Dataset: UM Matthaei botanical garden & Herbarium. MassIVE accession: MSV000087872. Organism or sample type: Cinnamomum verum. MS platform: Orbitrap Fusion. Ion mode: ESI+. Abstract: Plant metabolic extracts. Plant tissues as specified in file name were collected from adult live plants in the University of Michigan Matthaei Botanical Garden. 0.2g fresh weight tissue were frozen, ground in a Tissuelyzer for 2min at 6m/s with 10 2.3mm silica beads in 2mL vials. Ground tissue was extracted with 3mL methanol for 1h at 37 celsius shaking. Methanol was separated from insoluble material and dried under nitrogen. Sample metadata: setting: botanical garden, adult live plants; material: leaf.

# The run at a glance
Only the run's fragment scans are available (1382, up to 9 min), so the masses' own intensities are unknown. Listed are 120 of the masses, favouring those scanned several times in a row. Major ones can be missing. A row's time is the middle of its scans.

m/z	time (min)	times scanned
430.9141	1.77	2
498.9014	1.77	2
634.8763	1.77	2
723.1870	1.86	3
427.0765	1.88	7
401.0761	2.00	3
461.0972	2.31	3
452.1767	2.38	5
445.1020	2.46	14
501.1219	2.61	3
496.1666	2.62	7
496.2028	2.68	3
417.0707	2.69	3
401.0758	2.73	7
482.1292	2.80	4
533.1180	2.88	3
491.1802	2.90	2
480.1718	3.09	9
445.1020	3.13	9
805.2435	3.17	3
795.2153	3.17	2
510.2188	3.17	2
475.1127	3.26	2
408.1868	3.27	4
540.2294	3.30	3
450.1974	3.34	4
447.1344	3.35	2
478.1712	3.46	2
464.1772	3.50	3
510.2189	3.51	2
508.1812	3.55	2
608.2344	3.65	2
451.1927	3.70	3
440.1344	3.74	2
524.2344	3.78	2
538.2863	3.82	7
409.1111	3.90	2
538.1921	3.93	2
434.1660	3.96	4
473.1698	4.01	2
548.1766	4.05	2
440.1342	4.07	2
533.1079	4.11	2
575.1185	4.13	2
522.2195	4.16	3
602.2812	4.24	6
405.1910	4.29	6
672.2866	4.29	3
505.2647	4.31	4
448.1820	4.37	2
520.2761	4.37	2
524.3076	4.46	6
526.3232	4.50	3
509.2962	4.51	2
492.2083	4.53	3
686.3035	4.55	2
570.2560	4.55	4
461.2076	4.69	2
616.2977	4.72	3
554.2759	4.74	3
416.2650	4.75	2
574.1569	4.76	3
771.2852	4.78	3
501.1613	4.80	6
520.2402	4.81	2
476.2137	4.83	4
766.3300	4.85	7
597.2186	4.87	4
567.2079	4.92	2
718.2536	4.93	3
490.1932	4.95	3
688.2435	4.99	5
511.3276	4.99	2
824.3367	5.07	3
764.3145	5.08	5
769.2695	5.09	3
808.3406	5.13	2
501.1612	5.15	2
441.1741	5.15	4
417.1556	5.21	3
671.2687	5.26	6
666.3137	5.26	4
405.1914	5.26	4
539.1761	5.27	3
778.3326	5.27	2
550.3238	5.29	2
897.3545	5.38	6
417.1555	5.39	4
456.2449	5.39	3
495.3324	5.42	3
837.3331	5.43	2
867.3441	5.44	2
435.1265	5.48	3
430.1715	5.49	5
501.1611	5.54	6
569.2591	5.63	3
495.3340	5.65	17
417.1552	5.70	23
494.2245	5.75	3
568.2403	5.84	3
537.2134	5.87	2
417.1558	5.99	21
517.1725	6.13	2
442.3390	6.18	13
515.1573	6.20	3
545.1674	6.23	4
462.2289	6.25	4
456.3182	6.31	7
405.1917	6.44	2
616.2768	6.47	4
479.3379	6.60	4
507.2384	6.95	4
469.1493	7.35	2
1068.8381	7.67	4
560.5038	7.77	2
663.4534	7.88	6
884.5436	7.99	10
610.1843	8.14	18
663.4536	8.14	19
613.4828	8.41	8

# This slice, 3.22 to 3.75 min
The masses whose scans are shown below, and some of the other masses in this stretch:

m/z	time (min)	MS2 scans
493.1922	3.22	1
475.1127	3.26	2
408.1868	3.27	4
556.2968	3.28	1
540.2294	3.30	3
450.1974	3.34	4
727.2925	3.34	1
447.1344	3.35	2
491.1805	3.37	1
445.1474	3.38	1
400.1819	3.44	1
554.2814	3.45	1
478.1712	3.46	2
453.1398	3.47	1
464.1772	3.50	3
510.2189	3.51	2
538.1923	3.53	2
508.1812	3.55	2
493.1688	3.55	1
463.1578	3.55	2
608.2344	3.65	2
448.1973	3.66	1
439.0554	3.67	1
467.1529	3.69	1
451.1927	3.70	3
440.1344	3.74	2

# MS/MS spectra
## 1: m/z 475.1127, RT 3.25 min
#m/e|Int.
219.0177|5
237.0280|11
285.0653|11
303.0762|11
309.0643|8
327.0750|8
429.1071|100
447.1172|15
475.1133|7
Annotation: Likely metal adduct ion.

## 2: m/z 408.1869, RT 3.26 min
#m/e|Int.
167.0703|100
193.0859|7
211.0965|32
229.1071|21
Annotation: Tentatively COc1cc(CC(O)CO)cc(OC)c1OC1OC(CO)C(O)C(O)C1O or a related isomer (C17H26O10, [M+NH4]+).
Assigned peaks:
m/z 167.0703 C9H11O3+
m/z 193.0859 C11H13O3+
m/z 211.0965 C11H15O4+
m/z 229.1071 C11H17O5+
Possible structures for C17H26O10 [M+NH4]+ (probability):
COc1cc(CC(O)CO)cc(OC)c1OC1OC(CO)C(O)C(O)C1O 0.45
Todatriol glucoside, COc1cc(CC(O)COC2OC(CO)C(O)C(O)C2O)cc(O)c1OC 0.10
COc1cc(CC(O)COC2OC(CO)C(O)C(O)C2O)cc(OC)c1O 0.06
not listed 0.39

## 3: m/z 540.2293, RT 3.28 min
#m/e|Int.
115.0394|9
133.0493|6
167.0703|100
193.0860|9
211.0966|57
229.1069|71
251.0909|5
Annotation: Composition C22H38NO14+; not identified further.
Assigned peaks:
m/z 115.0394 C5H7O3+
m/z 133.0493 C5H9O4+
m/z 167.0703 C9H11O3+
m/z 193.0860 C11H13O3+
m/z 211.0966 C11H15O4+
m/z 229.1069 C11H17O5+
m/z 251.0909 C13H15O5+

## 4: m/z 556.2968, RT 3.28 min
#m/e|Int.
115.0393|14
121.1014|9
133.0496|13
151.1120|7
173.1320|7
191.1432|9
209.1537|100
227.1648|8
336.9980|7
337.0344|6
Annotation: Ion formula probably C24H46NO13+.
Assigned peaks:
m/z 115.0393 C5H7O3+
m/z 121.1014 C9H13+
m/z 133.0496 C5H9O4+
m/z 151.1120 C10H15O+
m/z 173.1320 C13H17+
m/z 191.1432 C13H19O+
m/z 209.1537 C13H21O2+
m/z 227.1648 C13H23O3+

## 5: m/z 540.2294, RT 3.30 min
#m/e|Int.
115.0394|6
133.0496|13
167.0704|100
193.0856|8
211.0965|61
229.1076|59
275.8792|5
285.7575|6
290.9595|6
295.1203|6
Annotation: C22H38NO14+; most likely C22H34O14 as [M+NH4]+. No structure assigned.
Assigned peaks:
m/z 115.0394 C5H7O3+
m/z 133.0496 C5H9O4+
m/z 167.0704 C9H11O3+
m/z 193.0856 C11H13O3+
m/z 211.0965 C11H15O4+
m/z 229.1076 C11H17O5+
Possible structures for C22H34O14 [M+NH4]+ (probability):
COc1cc(CC(O)CO)cc(OC)c1OC1OC(COC2OCC(O)(CO)C2O)C(O)C(O)C1O (in silico) 0.10
not listed 0.90

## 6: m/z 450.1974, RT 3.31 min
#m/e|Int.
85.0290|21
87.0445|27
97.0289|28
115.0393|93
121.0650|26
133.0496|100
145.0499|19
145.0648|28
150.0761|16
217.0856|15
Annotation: [M+NH4]+ of C19H28O11: osmanthuside H, OCC1(O)COC(OCC2OC(OCCc3ccc(O)cc3)C(O)C(O)C2O)C1O, or an isomer much like it. Class: Phenols.
Assigned peaks:
m/z 85.0290 C4H5O2+
m/z 87.0445 C4H7O2+
m/z 97.0289 C5H5O2+
m/z 115.0393 C5H7O3+
m/z 121.0650 C8H9O+
m/z 133.0496 C5H9O4+
m/z 145.0499 C6H9O4+
m/z 145.0648 C10H9O+
m/z 150.0761 C5H12NO4+
m/z 217.0856 C13H13O3+

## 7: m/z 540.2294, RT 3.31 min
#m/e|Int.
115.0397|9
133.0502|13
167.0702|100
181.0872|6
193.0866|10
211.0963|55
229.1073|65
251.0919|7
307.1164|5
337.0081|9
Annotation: C22H38NO14+; most likely C22H34O14 as [M+NH4]+. No structure assigned.
Assigned peaks:
m/z 115.0397 C5H7O3+
m/z 133.0502 C5H9O4+
m/z 167.0702 C9H11O3+
m/z 193.0866 C11H13O3+
m/z 211.0963 C11H15O4+
m/z 229.1073 C11H17O5+
m/z 251.0919 C13H15O5+
Possible structures for C22H34O14 [M+NH4]+ (probability):
COc1cc(CC(O)CO)cc(OC)c1OC1OC(COC2OCC(O)(CO)C2O)C(O)C(O)C1O (in silico) 0.10
not listed 0.90

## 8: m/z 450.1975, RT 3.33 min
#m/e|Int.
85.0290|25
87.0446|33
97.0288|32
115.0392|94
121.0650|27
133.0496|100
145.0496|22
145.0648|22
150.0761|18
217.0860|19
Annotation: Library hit: osmanthuside H; C19H28O11; [M+NH4]+; C1(O)C(OCC2OC(OCCc3ccc(O)cc3)C(O)C(O)C2O)OCC1(O)CO. Ambiguous: Darendoside A (OCC1OC(OCCc2ccc(O)cc2)C(OC2OCC(O)(CO)C2O)C(O)C1O) fits too. Belongs to Organic oxygen compounds > Organooxygen compounds.
Assigned peaks:
m/z 85.0290 C4H5O2+
m/z 87.0446 C4H7O2+
m/z 97.0288 C5H5O2+
m/z 115.0392 C5H7O3+
m/z 121.0650 C8H9O+
m/z 133.0496 C5H9O4+
m/z 145.0496 C6H9O4+
m/z 145.0648 C10H9O+
m/z 150.0761 C5H12NO4+
m/z 217.0860 C13H13O3+

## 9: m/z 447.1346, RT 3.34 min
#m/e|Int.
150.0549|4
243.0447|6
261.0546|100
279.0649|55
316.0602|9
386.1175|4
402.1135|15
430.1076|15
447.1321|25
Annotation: Losses from the precursor: NH3 to 430.1076, CH3NO to 402.1135. Ranked ion formulas (unconfirmed): C28H19N2O4+ 0.58; C23H24N2NaO4S+ 0.20; C25H20FN2O5+ 0.10. Under C28H19N2O4+: fragments: 430.1076 C28H16NO4+, 402.1135 C27H16NO3+, 386.1175 C27H16NO2+, 316.0602 C19H10NO4+, 279.0649 C17H11O4+, 261.0546 C17H9O3+, 150.0549 C8H8NO2+. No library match.

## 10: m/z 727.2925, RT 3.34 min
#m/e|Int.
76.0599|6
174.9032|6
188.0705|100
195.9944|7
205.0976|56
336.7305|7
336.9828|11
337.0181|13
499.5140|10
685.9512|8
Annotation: Ion formula probably C33H47N2O16+. Another ion of the same compound would help confirm this.
Assigned peaks:
m/z 188.0705 C11H10NO2+
m/z 205.0976 C11H13N2O2+
m/z 337.0181 C14H9O10+

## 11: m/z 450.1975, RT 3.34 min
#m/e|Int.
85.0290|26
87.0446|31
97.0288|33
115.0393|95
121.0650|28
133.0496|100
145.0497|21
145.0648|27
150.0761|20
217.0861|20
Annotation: [M+NH4]+ of C19H28O11: osmanthuside H, OCC1(O)COC(OCC2OC(OCCc3ccc(O)cc3)C(O)C(O)C2O)C1O, or an isomer much like it. Class: Phenols.
Assigned peaks:
m/z 85.0290 C4H5O2+
m/z 87.0446 C4H7O2+
m/z 97.0288 C5H5O2+
m/z 115.0393 C5H7O3+
m/z 121.0650 C8H9O+
m/z 133.0496 C5H9O4+
m/z 145.0497 C6H9O4+
m/z 145.0648 C10H9O+
m/z 150.0761 C5H12NO4+
m/z 217.0861 C13H13O3+

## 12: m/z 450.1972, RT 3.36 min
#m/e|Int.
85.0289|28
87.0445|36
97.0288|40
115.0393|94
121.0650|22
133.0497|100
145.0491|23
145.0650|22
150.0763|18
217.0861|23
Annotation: [M+NH4]+ of C19H28O11: osmanthuside H, OCC1(O)COC(OCC2OC(OCCc3ccc(O)cc3)C(O)C(O)C2O)C1O, or an isomer much like it. Class: Phenols.
Assigned peaks:
m/z 85.0289 C4H5O2+
m/z 87.0445 C4H7O2+
m/z 97.0288 C5H5O2+
m/z 115.0393 C5H7O3+
m/z 121.0650 C8H9O+
m/z 133.0497 C5H9O4+
m/z 145.0491 C6H9O4+
m/z 145.0650 C10H9O+
m/z 150.0763 C5H12NO4+
m/z 217.0861 C13H13O3+

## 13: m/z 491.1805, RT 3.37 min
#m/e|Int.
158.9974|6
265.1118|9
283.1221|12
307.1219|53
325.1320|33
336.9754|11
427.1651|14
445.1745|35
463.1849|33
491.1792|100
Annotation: Losses from the precursor: CO to 463.1849, CH2O2 to 445.1745, CH2O2 + H2O to 427.1651. Ranked ion formulas (unconfirmed): C19H31N4O9S+ 0.15. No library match.

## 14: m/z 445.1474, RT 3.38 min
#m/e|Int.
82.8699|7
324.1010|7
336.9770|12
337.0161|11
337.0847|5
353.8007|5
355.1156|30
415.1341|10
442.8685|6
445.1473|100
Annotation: Ion formula probably C21H26NaO9+. Another ion of the same compound would help confirm this.

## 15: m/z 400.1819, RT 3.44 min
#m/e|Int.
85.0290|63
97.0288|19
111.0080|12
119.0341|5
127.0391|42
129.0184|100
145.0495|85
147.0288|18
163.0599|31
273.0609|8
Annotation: C15H30NO11+; most likely C15H26O11 as [M+NH4]+. No structure assigned.
Assigned peaks:
m/z 85.0290 C4H5O2+
m/z 97.0288 C5H5O2+
m/z 111.0080 C5H3O3+
m/z 119.0341 C4H7O4+
m/z 127.0391 C6H7O3+
m/z 129.0184 C5H5O4+
m/z 145.0495 C6H9O4+
m/z 147.0288 C5H7O5+
m/z 163.0599 C6H11O5+
Possible structures for C15H26O11 [M+NH4]+ (probability):
C=CCOC1OC(CO)C(OC2OC(CO)C(O)C(O)C2O)C(O)C1O 0.26
C=CCOC1OC(COC2OC(CO)C(O)C(O)C2O)C(O)C(O)C1O 0.09
C=CCOC1OC(CO)C(O)C(O)C1OC1OC(CO)C(O)C(O)C1O 0.09
C=CCOC1OC(CO)C(O)C(OC2OC(CO)C(O)C(O)C2O)C1O 0.06
not listed 0.50

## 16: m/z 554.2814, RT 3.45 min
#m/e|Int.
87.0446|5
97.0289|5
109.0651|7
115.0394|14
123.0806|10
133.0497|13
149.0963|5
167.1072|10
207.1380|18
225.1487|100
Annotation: C24H44NO13+; most likely C24H40O13 as [M+NH4]+. No structure assigned.
Assigned peaks:
m/z 87.0446 C4H7O2+
m/z 97.0289 C5H5O2+
m/z 109.0651 C7H9O+
m/z 115.0394 C5H7O3+
m/z 123.0806 C8H11O+
m/z 133.0497 C5H9O4+
m/z 149.0963 C10H13O+
m/z 167.1072 C10H15O2+
m/z 207.1380 C13H19O2+
m/z 225.1487 C13H21O3+

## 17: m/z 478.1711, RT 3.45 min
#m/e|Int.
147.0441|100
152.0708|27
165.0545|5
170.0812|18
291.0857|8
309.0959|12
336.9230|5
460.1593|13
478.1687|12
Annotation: Composition C23H28NO10+; not identified further.
Assigned peaks:
m/z 147.0441 C9H7O2+
m/z 152.0708 C8H10NO2+
m/z 165.0545 C9H9O3+
m/z 170.0812 C8H12NO3+
m/z 291.0857 C15H15O6+
m/z 309.0959 C15H17O7+
m/z 460.1593 C23H26NO9+
m/z 478.1687 precursor

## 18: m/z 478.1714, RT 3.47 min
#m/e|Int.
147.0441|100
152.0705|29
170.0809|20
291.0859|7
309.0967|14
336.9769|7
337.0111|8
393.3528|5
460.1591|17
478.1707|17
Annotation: Composition C23H28NO10+; not identified further.
Assigned peaks:
m/z 147.0441 C9H7O2+
m/z 152.0705 C8H10NO2+
m/z 170.0809 C8H12NO3+
m/z 291.0859 C15H15O6+
m/z 309.0967 C15H17O7+
m/z 460.1591 C23H26NO9+
m/z 478.1707 precursor

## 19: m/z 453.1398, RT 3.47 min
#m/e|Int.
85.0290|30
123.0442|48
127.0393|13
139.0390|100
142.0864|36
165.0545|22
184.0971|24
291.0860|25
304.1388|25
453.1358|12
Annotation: C21H25O11+; most likely C21H24O11 as [M+H]+. No structure assigned. Class: Flavonoids.
Assigned peaks:
m/z 85.0290 C4H5O2+
m/z 123.0442 C7H7O2+
m/z 127.0393 C6H7O3+
m/z 139.0390 C7H7O3+
m/z 165.0545 C9H9O3+
m/z 291.0860 C15H15O6+
m/z 453.1358 precursor

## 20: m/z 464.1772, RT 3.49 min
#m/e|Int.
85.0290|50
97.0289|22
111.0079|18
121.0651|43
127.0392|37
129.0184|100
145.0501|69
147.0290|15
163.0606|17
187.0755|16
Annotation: C19H30NO12+; most likely C19H26O12 as [M+NH4]+. No structure assigned. Class: Organooxygen compounds.
Assigned peaks:
m/z 85.0290 C4H5O2+
m/z 97.0289 C5H5O2+
m/z 111.0079 C5H3O3+
m/z 121.0651 C8H9O+
m/z 127.0392 C6H7O3+
m/z 129.0184 C5H5O4+
m/z 145.0501 C6H9O4+
m/z 147.0290 C5H7O5+
m/z 163.0606 C6H11O5+
m/z 187.0755 C12H11O2+

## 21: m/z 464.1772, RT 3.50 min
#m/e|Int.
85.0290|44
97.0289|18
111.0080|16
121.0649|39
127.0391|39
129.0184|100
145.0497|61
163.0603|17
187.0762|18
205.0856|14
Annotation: C19H30NO12+; most likely C19H26O12 as [M+NH4]+. No structure assigned. Class: Organooxygen compounds.
Assigned peaks:
m/z 85.0290 C4H5O2+
m/z 97.0289 C5H5O2+
m/z 111.0080 C5H3O3+
m/z 121.0649 C8H9O+
m/z 127.0391 C6H7O3+
m/z 129.0184 C5H5O4+
m/z 145.0497 C6H9O4+
m/z 163.0603 C6H11O5+
m/z 187.0762 C12H11O2+
m/z 205.0856 C12H13O3+

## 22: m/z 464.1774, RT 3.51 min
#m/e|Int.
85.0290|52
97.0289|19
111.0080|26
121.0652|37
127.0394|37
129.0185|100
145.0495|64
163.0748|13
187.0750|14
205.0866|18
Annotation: C19H30NO12+; most likely C19H26O12 as [M+NH4]+. No structure assigned. Class: Organooxygen compounds.
Assigned peaks:
m/z 85.0290 C4H5O2+
m/z 97.0289 C5H5O2+
m/z 111.0080 C5H3O3+
m/z 121.0652 C8H9O+
m/z 127.0394 C6H7O3+
m/z 129.0185 C5H5O4+
m/z 145.0495 C6H9O4+
m/z 163.0748 C10H11O2+
m/z 187.0750 C12H11O2+
m/z 205.0866 C12H13O3+

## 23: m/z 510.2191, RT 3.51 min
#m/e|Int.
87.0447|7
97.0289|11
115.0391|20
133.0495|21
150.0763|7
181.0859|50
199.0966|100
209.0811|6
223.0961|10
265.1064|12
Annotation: C21H36NO13+; most likely C21H32O13 as [M+NH4]+. No structure assigned.
Assigned peaks:
m/z 87.0447 C4H7O2+
m/z 97.0289 C5H5O2+
m/z 115.0391 C5H7O3+
m/z 133.0495 C5H9O4+
m/z 150.0763 C5H12NO4+
m/z 181.0859 C10H13O3+
m/z 199.0966 C10H15O4+
m/z 209.0811 C11H13O4+
m/z 223.0961 C12H15O4+
m/z 265.1064 C14H17O5+

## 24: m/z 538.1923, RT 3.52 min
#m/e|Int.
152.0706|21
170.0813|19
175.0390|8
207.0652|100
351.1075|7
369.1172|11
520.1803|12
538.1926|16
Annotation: C25H32NO12+; most likely C25H31NO12 as [M+H]+. No structure assigned.
Assigned peaks:
m/z 152.0706 C8H10NO2+
m/z 170.0813 C8H12NO3+
m/z 175.0390 C10H7O3+
m/z 207.0652 C11H11O4+
m/z 351.1075 C17H19O8+
m/z 369.1172 C17H21O9+
m/z 520.1803 C25H30NO11+
m/z 538.1926 precursor
Possible structures for C25H31NO12 [M+H]+ (probability):
COc1cc(C=CC(=O)OCC2OC(OCc3cnc(C)c(O)c3CO)C(O)C(O)C2O)cc(OC)c1O (in silico) 0.19
not listed 0.81

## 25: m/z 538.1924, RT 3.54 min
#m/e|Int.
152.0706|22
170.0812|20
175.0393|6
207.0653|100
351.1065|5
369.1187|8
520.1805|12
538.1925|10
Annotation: C25H32NO12+; most likely C25H31NO12 as [M+H]+. No structure assigned.
Assigned peaks:
m/z 152.0706 C8H10NO2+
m/z 170.0812 C8H12NO3+
m/z 175.0393 C10H7O3+
m/z 207.0653 C11H11O4+
m/z 351.1065 C17H19O8+
m/z 369.1187 C17H21O9+
m/z 520.1805 C25H30NO11+
m/z 538.1925 precursor
Possible structures for C25H31NO12 [M+H]+ (probability):
COc1cc(C=CC(=O)OCC2OC(OCc3cnc(C)c(O)c3CO)C(O)C(O)C2O)cc(OC)c1O (in silico) 0.19
not listed 0.81

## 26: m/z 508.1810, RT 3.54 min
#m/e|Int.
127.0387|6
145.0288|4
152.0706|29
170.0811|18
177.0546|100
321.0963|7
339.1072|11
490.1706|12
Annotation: Composition C24H30NO11+; not identified further.
Assigned peaks:
m/z 127.0387 C6H7O3+
m/z 145.0288 C9H5O2+
m/z 152.0706 C8H10NO2+
m/z 170.0811 C8H12NO3+
m/z 177.0546 C10H9O3+
m/z 321.0963 C16H17O7+
m/z 339.1072 C16H19O8+
m/z 490.1706 C24H28NO10+

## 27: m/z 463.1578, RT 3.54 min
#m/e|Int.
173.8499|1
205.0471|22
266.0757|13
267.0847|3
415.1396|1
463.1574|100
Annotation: [M+Na]+ of C21H28O10; best candidate, uncertain: COc1cc(C(O)C(CO)Oc2c(OC)cc(C(O)C(O)CO)cc2OC)ccc1O.
Assigned peaks:
m/z 205.0471 C9H10NaO4+
m/z 266.0757 C11H15NaO6+•
m/z 267.0847 C11H16NaO6+
m/z 463.1574 precursor
Possible structures for C21H28O10 [M+Na]+ (probability):
COc1cc(C(O)C(CO)Oc2c(OC)cc(C(O)C(O)CO)cc2OC)ccc1O 0.60
not listed 0.40

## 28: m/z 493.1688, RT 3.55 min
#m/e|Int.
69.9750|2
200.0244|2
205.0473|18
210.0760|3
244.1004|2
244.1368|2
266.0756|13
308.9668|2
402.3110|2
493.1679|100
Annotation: C22H30NaO11+; most likely C22H30O11 as [M+Na]+. No structure assigned. A better scan would help confirm this.
Assigned peaks:
m/z 205.0473 C9H10NaO4+
m/z 266.0756 C11H15NaO6+•
m/z 493.1679 precursor
Possible structures for C22H30O11 [M+Na]+ (probability):
COc1cc(C(O)C(CO)Oc2c(OC)cc(C(O)C(O)CO)cc2OC)cc(OC)c1O (in silico) 0.16
not listed 0.84

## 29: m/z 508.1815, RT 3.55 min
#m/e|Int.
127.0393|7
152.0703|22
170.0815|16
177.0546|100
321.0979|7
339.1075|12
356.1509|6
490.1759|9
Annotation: C24H30NO11+; most likely C24H29NO11 as [M+H]+. No structure assigned.
Assigned peaks:
m/z 127.0393 C6H7O3+
m/z 152.0703 C8H10NO2+
m/z 170.0815 C8H12NO3+
m/z 177.0546 C10H9O3+
m/z 321.0979 C16H17O7+
m/z 339.1075 C16H19O8+
m/z 356.1509 C20H22NO5+
Possible structures for C24H29NO11 [M+H]+ (probability):
COc1cc(C=CC(=O)OCC2OC(OCc3cnc(C)c(O)c3CO)C(O)C(O)C2O)ccc1O (in silico) 0.17
not listed 0.83

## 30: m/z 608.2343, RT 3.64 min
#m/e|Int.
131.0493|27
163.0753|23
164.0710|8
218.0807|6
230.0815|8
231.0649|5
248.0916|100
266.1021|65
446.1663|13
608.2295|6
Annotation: Composition C29H38NO13+; not identified further.
Assigned peaks:
m/z 131.0493 C9H7O+
m/z 163.0753 C10H11O2+
m/z 164.0710 C9H10NO2+
m/z 218.0807 C12H12NO3+
m/z 230.0815 C13H12NO3+
m/z 231.0649 C13H11O4+
m/z 248.0916 C13H14NO4+
m/z 266.1021 C13H16NO5+
m/z 446.1663 C19H28NO11+
m/z 608.2295 precursor

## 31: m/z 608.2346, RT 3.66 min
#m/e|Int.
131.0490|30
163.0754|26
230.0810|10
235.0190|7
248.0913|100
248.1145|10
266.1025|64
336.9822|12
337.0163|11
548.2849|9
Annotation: Composition C29H38NO13+; not identified further.
Assigned peaks:
m/z 131.0490 C9H7O+
m/z 163.0754 C10H11O2+
m/z 230.0810 C13H12NO3+
m/z 248.0913 C13H14NO4+
m/z 266.1025 C13H16NO5+

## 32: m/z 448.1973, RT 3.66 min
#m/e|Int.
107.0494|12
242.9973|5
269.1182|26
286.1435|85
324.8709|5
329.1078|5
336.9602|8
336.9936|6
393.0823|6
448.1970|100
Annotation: Tentatively COc1cc2c(cc1O)C(Cc1ccc(OC3OC(CO)C(O)C(O)C3O)cc1)NCC2 or a related isomer (C23H29NO8, [M+H]+). Class: Isoquinolines and derivatives.
Assigned peaks:
m/z 107.0494 C7H7O+
m/z 269.1182 C17H17O3+
m/z 286.1435 C17H20NO3+
m/z 448.1970 precursor

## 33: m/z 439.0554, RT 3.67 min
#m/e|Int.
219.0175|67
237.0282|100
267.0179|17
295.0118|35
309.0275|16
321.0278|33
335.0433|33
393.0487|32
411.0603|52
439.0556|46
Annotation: Likely metal adduct ion.

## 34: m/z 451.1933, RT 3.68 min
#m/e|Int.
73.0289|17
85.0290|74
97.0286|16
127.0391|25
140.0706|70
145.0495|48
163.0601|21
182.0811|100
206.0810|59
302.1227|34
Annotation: C18H31N2O11+; most likely C18H27NO11 as [M+NH4]+. No structure assigned.
Assigned peaks:
m/z 73.0289 C3H5O2+
m/z 85.0290 C4H5O2+
m/z 97.0286 C5H5O2+
m/z 127.0391 C6H7O3+
m/z 140.0706 C7H10NO2+
m/z 145.0495 C6H9O4+
m/z 163.0601 C6H11O5+
m/z 182.0811 C9H12NO3+
m/z 206.0810 C11H12NO3+
m/z 302.1227 C13H20NO7+

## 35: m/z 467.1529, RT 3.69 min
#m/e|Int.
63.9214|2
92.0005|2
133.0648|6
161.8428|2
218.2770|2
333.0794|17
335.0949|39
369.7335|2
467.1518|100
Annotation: C20H28NaO11+; most likely C20H28O11 as [M+Na]+. No structure assigned. Class: Fatty Acyls.
Assigned peaks:
m/z 133.0648 C9H9O+
m/z 333.0794 C11H18NaO10+
m/z 335.0949 C11H20NaO10+
m/z 467.1518 precursor
Possible structures for C20H28O11 [M+Na]+ (probability):
Oc1ccc(C=CCOC2OC(COC3OCC(O)C(O)C3O)C(O)C(O)C2O)cc1 0.09
OCC1(O)COC(OCC2OC(OCC=Cc3ccc(O)cc3)C(O)C(O)C2O)C1O (in silico) 0.03
not listed 0.88

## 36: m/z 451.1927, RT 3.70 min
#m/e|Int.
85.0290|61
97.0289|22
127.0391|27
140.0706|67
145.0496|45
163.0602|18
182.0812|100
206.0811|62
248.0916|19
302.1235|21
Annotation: C18H31N2O11+; most likely C18H27NO11 as [M+NH4]+. No structure assigned.
Assigned peaks:
m/z 85.0290 C4H5O2+
m/z 97.0289 C5H5O2+
m/z 127.0391 C6H7O3+
m/z 140.0706 C7H10NO2+
m/z 145.0496 C6H9O4+
m/z 163.0602 C6H11O5+
m/z 182.0812 C9H12NO3+
m/z 206.0811 C11H12NO3+
m/z 248.0916 C13H14NO4+
m/z 302.1235 C13H20NO7+

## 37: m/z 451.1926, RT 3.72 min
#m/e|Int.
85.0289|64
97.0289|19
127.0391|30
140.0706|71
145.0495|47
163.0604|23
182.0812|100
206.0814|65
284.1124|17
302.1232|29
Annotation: C18H31N2O11+; most likely C18H27NO11 as [M+NH4]+. No structure assigned.
Assigned peaks:
m/z 85.0289 C4H5O2+
m/z 97.0289 C5H5O2+
m/z 127.0391 C6H7O3+
m/z 140.0706 C7H10NO2+
m/z 145.0495 C6H9O4+
m/z 163.0604 C6H11O5+
m/z 182.0812 C9H12NO3+
m/z 206.0814 C11H12NO3+
m/z 284.1124 C13H18NO6+
m/z 302.1232 C13H20NO7+

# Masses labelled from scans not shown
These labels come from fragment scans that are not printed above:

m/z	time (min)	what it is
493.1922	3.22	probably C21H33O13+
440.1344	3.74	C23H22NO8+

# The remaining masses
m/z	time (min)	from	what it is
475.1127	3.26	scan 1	probably a metal adduct ion
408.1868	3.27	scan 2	tentatively COc1cc(CC(O)CO)cc(OC)c1OC1OC(CO)C(O)C(O)C1O or an isomer, C17H26O10 [M+NH4]+
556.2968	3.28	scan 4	tentatively C24H46NO13+
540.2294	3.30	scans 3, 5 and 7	probably C22H34O14 [M+NH4]+
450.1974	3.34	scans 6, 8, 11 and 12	osmanthuside H or an isomer, C19H28O11 [M+NH4]+
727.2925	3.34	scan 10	tentatively C33H47N2O16+
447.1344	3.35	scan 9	unknown
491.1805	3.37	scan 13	unknown
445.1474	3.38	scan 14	tentatively C21H26NaO9+
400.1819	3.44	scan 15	probably C15H26O11 [M+NH4]+
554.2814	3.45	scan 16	probably C24H40O13 [M+NH4]+
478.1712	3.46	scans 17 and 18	C23H28NO10+
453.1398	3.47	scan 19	probably C21H24O11 [M+H]+
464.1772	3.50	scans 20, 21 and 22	probably C19H26O12 [M+NH4]+
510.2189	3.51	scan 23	probably C21H32O13 [M+NH4]+
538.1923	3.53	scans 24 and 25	probably C25H31NO12 [M+H]+
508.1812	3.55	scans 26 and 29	probably C24H29NO11 [M+H]+
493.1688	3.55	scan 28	probably C22H30O11 [M+Na]+
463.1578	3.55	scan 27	tentatively COc1cc(C(O)C(CO)Oc2c(OC)cc(C(O)C(O)CO)cc2OC)ccc1O, C21H28O10 [M+Na]+
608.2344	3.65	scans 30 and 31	C29H38NO13+
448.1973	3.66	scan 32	tentatively COc1cc2c(cc1O)C(Cc1ccc(OC3OC(CO)C(O)C(O)C3O)cc1)NCC2 or an isomer, C23H29NO8 [M+H]+
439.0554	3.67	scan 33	probably a metal adduct ion
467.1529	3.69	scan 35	probably C20H28O11 [M+Na]+
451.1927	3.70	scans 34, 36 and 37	probably C18H27NO11 [M+NH4]+